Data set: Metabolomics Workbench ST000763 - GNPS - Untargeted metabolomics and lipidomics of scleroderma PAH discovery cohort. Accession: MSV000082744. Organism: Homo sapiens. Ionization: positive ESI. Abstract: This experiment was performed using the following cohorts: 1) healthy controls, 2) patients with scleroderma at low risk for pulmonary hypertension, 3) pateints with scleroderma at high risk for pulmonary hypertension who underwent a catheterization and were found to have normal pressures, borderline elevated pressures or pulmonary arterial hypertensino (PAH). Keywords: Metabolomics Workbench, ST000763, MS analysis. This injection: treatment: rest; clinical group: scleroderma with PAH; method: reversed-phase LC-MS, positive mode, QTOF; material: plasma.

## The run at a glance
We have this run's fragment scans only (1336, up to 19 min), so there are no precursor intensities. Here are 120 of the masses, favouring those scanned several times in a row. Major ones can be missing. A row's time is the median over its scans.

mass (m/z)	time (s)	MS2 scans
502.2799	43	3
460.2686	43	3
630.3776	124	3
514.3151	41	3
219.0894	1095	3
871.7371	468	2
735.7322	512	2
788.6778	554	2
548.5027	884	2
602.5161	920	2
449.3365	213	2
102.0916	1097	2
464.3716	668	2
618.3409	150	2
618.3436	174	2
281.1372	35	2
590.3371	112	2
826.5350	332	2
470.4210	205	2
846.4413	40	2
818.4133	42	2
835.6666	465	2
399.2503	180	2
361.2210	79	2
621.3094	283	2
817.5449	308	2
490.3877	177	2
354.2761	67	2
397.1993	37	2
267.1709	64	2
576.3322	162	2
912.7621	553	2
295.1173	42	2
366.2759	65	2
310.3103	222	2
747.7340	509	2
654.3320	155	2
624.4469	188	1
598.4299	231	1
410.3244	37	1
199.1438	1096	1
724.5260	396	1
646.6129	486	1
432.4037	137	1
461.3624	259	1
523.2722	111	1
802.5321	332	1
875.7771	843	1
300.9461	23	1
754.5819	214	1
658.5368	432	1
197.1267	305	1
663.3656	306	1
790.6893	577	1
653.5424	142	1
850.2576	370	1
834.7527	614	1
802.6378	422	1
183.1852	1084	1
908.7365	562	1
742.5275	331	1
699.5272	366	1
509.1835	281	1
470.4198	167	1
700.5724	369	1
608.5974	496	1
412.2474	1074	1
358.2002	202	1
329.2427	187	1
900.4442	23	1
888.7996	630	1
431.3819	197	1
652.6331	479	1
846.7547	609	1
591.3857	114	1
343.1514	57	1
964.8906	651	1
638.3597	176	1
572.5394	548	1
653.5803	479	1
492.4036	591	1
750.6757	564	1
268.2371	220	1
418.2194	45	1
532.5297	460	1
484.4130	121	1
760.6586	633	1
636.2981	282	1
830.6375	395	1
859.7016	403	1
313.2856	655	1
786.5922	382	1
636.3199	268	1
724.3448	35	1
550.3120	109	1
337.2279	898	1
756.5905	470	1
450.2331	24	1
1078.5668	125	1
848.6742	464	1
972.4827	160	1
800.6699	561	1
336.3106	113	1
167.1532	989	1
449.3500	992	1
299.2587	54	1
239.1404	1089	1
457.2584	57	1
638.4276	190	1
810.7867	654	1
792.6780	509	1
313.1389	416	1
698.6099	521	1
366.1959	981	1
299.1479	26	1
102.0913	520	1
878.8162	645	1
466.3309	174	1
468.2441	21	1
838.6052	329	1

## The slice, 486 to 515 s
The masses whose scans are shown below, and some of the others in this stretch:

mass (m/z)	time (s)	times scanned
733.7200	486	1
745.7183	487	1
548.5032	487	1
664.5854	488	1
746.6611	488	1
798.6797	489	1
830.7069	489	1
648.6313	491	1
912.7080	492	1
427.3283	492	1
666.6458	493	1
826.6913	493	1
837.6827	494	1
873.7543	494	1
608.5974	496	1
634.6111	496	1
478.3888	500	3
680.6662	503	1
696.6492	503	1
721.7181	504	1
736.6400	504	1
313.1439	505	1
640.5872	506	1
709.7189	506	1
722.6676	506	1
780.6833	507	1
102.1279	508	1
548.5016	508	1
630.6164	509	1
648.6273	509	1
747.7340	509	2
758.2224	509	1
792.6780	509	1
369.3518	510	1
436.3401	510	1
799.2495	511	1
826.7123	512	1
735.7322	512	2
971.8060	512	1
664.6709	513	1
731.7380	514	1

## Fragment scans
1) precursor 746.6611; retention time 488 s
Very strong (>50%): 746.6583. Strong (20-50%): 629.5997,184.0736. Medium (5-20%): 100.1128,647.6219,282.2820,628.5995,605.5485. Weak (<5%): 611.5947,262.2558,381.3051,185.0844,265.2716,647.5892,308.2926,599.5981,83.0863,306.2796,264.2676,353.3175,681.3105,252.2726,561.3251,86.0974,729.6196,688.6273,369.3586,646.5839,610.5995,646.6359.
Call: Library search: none. Formula: undetermined. Fragments with one fitting formula: 100.1128 C6H14N+, 83.0863 C6H11+.

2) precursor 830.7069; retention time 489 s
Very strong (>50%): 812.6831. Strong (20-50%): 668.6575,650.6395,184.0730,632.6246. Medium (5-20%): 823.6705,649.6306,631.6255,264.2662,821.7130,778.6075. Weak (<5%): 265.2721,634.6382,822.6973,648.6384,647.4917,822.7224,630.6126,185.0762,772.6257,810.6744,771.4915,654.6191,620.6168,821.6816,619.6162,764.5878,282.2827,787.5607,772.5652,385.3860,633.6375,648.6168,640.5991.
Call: Composition C48H96NO9+; not identified further.
Annotated peaks:
- 632.6246 C46H80+•
- 649.6306 C46H81O+
- 650.6395 C46H82O+•
- 668.6575 C42H86NO4+

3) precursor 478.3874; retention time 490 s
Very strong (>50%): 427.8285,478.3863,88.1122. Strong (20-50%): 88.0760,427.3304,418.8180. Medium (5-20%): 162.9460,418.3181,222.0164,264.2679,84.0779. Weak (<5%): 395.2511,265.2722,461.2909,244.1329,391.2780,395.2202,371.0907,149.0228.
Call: Best ion formula, uncertain: C29H52NO4+. A better scan would help confirm this.

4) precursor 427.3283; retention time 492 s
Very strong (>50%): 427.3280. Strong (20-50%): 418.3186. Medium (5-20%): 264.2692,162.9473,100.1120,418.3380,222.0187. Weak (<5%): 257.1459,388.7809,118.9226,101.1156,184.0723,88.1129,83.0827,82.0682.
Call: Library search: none. Formula: undetermined. Fragments with one fitting formula: 100.1120 C6H14N+, 88.1129 C5H14N+.

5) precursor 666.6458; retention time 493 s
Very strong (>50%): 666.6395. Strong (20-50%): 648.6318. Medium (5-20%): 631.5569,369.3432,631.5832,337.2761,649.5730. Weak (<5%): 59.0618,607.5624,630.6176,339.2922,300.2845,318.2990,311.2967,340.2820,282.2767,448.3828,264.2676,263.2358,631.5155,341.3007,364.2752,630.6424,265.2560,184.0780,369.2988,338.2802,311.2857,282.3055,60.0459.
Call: Reads as inorganic or metal-containing ion. A better scan would help confirm this.

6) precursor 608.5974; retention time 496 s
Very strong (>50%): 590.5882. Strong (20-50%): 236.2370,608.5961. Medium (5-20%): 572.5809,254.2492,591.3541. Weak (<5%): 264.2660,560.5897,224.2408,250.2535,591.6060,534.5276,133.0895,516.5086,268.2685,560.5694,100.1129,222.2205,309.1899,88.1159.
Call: Tentatively the lipid Cer 39:1;O2 (C39H77NO3, [M+H]+).
Annotated peaks:
- 236.2370 C16H30N+
- 254.2492 C16H32NO+
- 572.5809 C39H74NO+ loss of 2 H2O
- 590.5882 C39H76NO2+ loss of H2O
- 608.5961 C39H78NO3+ (precursor)

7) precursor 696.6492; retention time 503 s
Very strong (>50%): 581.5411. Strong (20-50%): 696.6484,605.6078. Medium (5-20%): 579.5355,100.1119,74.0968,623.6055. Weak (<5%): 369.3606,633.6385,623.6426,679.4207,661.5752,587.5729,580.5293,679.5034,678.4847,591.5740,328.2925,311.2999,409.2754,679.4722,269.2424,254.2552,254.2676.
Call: Best ion formula, uncertain: C43H86NO5+.
Annotated peaks:
- 74.0968 C4H12N+
- 100.1119 C6H14N+
- 579.5355 C37H71O4+
- 696.6484 C43H86NO5+ (precursor)

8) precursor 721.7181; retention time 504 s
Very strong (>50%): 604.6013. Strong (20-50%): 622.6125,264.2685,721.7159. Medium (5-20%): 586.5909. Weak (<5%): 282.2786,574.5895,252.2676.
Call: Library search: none. Candidate ion formulas, none certain: C46H93N2O3+ 0.32.

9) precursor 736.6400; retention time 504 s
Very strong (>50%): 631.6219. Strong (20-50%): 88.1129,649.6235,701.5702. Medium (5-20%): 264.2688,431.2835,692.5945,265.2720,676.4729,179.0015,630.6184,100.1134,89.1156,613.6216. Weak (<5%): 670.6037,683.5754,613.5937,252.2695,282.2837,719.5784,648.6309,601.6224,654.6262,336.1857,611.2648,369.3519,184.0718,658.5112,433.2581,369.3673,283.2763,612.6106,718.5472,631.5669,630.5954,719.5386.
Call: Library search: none. Formula: undetermined. Fragments with one fitting formula: 100.1134 C6H14N+, 88.1129 C5H14N+.

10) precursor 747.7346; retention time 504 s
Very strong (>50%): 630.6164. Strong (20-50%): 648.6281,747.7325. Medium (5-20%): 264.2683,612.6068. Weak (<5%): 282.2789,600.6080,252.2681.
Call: Tentatively the lipid Cer 48:3;O2 (C48H91NO3, [M+NH4]+).
Annotated peaks:
- 264.2683 C18H34N+
- 630.6164 C42H80NO2+
- 648.6281 C42H82NO3+ loss of C6H13N
- 747.7325 C48H95N2O3+ (precursor)

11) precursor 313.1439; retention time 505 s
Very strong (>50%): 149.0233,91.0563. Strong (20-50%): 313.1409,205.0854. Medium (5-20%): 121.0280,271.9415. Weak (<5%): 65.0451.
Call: [M+H]+ of C19H20O4; probably Benzyl butyl phthalate, CCCCOC(=O)c1ccccc1C(=O)OCc1ccccc1 or a near isomer.
Annotated peaks:
- 121.0280 C7H5O2+
- 149.0233 C8H5O3+
- 205.0854 C12H13O3+
- 313.1409 C19H21O4+ (precursor)
Candidates for C19H20O4 [M+H]+, with the chance of each:
- Benzyl butyl phthalate, CCCCOC(=O)c1ccccc1C(=O)OCc1ccccc1 (45%)
- none of these (55%)

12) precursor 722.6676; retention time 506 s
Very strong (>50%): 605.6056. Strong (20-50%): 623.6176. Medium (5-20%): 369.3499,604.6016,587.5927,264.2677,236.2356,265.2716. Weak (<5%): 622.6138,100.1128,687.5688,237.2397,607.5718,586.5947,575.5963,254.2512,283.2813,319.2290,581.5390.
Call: Best ion formula, uncertain: C45H88NO5+.
Annotated peaks:
- 100.1128 C6H14N+
- 264.2677 C18H34N+
- 369.3499 C27H45+
- 604.6016 C40H78NO2+
- 605.6056 C44H77+
- 622.6138 C40H80NO3+
- 623.6176 C44H79O+

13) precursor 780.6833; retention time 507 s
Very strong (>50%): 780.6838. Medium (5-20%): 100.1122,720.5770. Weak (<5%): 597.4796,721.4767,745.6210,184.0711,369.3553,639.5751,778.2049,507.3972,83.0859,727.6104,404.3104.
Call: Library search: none. Formula: undetermined. Fragments with one fitting formula: 100.1122 C6H14N+, 83.0859 C6H11+.

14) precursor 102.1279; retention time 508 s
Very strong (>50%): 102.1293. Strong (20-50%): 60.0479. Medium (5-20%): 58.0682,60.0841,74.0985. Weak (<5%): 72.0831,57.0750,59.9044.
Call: Best ion formula, uncertain: C6H16N+.

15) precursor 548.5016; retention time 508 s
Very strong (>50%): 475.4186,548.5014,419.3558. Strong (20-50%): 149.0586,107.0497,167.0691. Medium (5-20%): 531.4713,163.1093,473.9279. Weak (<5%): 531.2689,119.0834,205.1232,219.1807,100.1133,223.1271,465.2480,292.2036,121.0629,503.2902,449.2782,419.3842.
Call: Composition C35H66NO3+; not identified further. A better scan would help confirm this.

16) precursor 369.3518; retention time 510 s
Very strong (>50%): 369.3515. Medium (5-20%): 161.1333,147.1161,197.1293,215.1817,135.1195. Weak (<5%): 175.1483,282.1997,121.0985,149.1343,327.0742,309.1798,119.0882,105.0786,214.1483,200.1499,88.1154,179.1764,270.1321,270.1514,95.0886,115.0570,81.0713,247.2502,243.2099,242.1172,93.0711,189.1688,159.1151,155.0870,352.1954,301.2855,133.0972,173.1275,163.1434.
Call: Composition C27H45+; not identified further.

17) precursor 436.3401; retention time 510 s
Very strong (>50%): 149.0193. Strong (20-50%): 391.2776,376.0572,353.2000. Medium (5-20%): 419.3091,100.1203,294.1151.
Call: Composition C26H46NO4+; not identified further. A better scan would help confirm this.

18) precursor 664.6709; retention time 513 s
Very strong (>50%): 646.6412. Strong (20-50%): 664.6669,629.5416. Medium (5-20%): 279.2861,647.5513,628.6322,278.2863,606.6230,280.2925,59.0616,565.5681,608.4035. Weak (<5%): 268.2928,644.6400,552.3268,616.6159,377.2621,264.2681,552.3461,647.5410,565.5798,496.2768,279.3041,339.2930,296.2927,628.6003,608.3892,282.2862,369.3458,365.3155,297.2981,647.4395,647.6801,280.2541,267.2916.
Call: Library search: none. Candidate ion formulas, none certain: C47H86N+ 0.09. Fragments with one fitting formula: 59.0616 C2H7N2+.

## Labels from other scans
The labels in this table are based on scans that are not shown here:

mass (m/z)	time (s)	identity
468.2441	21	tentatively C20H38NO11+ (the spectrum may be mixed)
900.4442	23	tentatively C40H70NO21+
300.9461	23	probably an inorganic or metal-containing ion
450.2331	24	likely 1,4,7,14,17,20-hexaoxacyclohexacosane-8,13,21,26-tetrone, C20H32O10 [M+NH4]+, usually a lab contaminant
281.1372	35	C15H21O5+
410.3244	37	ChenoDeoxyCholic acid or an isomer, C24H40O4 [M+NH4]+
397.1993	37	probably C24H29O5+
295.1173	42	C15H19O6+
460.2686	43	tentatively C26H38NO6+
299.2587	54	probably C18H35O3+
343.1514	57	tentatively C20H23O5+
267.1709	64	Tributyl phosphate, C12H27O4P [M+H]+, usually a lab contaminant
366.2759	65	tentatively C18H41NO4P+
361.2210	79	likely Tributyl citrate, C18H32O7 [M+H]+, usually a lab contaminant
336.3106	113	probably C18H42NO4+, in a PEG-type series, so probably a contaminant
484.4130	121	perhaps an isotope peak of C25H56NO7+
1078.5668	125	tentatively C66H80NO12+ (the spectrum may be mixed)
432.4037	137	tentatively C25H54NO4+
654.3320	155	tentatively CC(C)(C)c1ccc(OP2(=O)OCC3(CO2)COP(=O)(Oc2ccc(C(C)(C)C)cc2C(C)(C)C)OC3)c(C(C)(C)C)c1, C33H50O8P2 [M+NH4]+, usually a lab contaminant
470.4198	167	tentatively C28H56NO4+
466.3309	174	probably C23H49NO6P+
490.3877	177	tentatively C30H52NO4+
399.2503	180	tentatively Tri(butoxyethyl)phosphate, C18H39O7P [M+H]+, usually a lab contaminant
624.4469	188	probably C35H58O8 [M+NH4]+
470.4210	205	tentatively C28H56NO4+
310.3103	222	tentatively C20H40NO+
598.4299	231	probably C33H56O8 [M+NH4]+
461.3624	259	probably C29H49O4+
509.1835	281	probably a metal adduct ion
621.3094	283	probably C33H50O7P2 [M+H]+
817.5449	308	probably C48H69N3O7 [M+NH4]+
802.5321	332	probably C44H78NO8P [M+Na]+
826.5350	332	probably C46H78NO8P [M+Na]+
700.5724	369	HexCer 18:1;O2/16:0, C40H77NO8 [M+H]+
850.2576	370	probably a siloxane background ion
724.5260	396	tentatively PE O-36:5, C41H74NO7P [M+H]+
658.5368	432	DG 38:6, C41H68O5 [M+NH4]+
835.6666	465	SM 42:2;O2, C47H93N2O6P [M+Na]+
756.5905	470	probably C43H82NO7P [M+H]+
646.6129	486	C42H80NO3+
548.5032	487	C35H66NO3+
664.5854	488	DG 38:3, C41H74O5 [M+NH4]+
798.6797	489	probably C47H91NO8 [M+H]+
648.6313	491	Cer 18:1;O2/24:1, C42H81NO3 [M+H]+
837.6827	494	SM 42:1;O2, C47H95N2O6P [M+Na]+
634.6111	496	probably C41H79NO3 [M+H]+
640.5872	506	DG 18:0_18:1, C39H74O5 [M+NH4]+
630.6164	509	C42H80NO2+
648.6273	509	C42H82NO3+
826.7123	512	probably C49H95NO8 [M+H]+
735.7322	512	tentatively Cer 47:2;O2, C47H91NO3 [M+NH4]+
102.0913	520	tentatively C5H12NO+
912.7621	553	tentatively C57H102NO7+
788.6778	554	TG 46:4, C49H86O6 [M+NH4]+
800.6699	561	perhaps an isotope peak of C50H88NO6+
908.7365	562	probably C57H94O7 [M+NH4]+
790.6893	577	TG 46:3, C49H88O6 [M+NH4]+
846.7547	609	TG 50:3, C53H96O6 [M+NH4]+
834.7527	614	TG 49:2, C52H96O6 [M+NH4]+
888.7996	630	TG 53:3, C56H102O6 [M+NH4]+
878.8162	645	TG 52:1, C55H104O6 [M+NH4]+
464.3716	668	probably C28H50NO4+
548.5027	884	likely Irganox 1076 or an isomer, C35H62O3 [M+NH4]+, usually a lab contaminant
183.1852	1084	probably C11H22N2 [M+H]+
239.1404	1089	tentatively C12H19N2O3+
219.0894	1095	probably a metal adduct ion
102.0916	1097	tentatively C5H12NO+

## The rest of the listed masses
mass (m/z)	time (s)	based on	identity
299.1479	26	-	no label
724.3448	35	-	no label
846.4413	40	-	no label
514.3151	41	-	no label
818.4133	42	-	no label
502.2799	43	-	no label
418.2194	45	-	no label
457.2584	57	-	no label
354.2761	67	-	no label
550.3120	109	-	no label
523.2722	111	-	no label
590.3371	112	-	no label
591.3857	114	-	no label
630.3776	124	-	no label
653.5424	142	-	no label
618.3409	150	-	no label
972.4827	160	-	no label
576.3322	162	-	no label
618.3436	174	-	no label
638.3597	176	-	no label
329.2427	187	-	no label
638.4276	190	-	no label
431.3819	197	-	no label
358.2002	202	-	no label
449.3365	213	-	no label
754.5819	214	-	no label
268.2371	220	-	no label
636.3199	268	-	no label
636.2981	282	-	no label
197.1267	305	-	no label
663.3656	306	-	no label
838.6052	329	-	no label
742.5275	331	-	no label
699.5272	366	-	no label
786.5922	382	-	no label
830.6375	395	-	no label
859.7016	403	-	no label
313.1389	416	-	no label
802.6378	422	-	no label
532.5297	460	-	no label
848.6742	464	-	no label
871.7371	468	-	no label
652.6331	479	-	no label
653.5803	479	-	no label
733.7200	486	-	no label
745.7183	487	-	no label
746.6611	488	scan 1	no label
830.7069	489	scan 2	C48H96NO9+
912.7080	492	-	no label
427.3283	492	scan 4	no label
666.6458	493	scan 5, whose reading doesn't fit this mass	no label
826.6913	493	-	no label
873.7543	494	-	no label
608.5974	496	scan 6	tentatively Cer 39:1;O2, C39H77NO3 [M+H]+
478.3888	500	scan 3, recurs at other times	tentatively C29H52NO4+ (perhaps background, or a peak's tail)
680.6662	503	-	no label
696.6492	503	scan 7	tentatively C43H86NO5+
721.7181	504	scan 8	no label
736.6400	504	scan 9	no label
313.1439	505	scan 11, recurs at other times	likely Benzyl butyl phthalate or an isomer, C19H20O4 [M+H]+, usually a lab contaminant (perhaps background, or a peak's tail)
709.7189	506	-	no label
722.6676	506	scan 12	tentatively C45H88NO5+
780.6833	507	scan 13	no label
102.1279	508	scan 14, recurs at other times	tentatively C6H16N+ (perhaps background, or a peak's tail)
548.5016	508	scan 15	probably C35H66NO3+
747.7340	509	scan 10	tentatively Cer 48:3;O2, C48H91NO3 [M+NH4]+
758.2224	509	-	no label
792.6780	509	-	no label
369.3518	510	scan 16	probably C27H45+
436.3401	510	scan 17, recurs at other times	probably C26H46NO4+ (perhaps background, or a peak's tail)
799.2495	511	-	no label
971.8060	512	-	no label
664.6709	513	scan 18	no label
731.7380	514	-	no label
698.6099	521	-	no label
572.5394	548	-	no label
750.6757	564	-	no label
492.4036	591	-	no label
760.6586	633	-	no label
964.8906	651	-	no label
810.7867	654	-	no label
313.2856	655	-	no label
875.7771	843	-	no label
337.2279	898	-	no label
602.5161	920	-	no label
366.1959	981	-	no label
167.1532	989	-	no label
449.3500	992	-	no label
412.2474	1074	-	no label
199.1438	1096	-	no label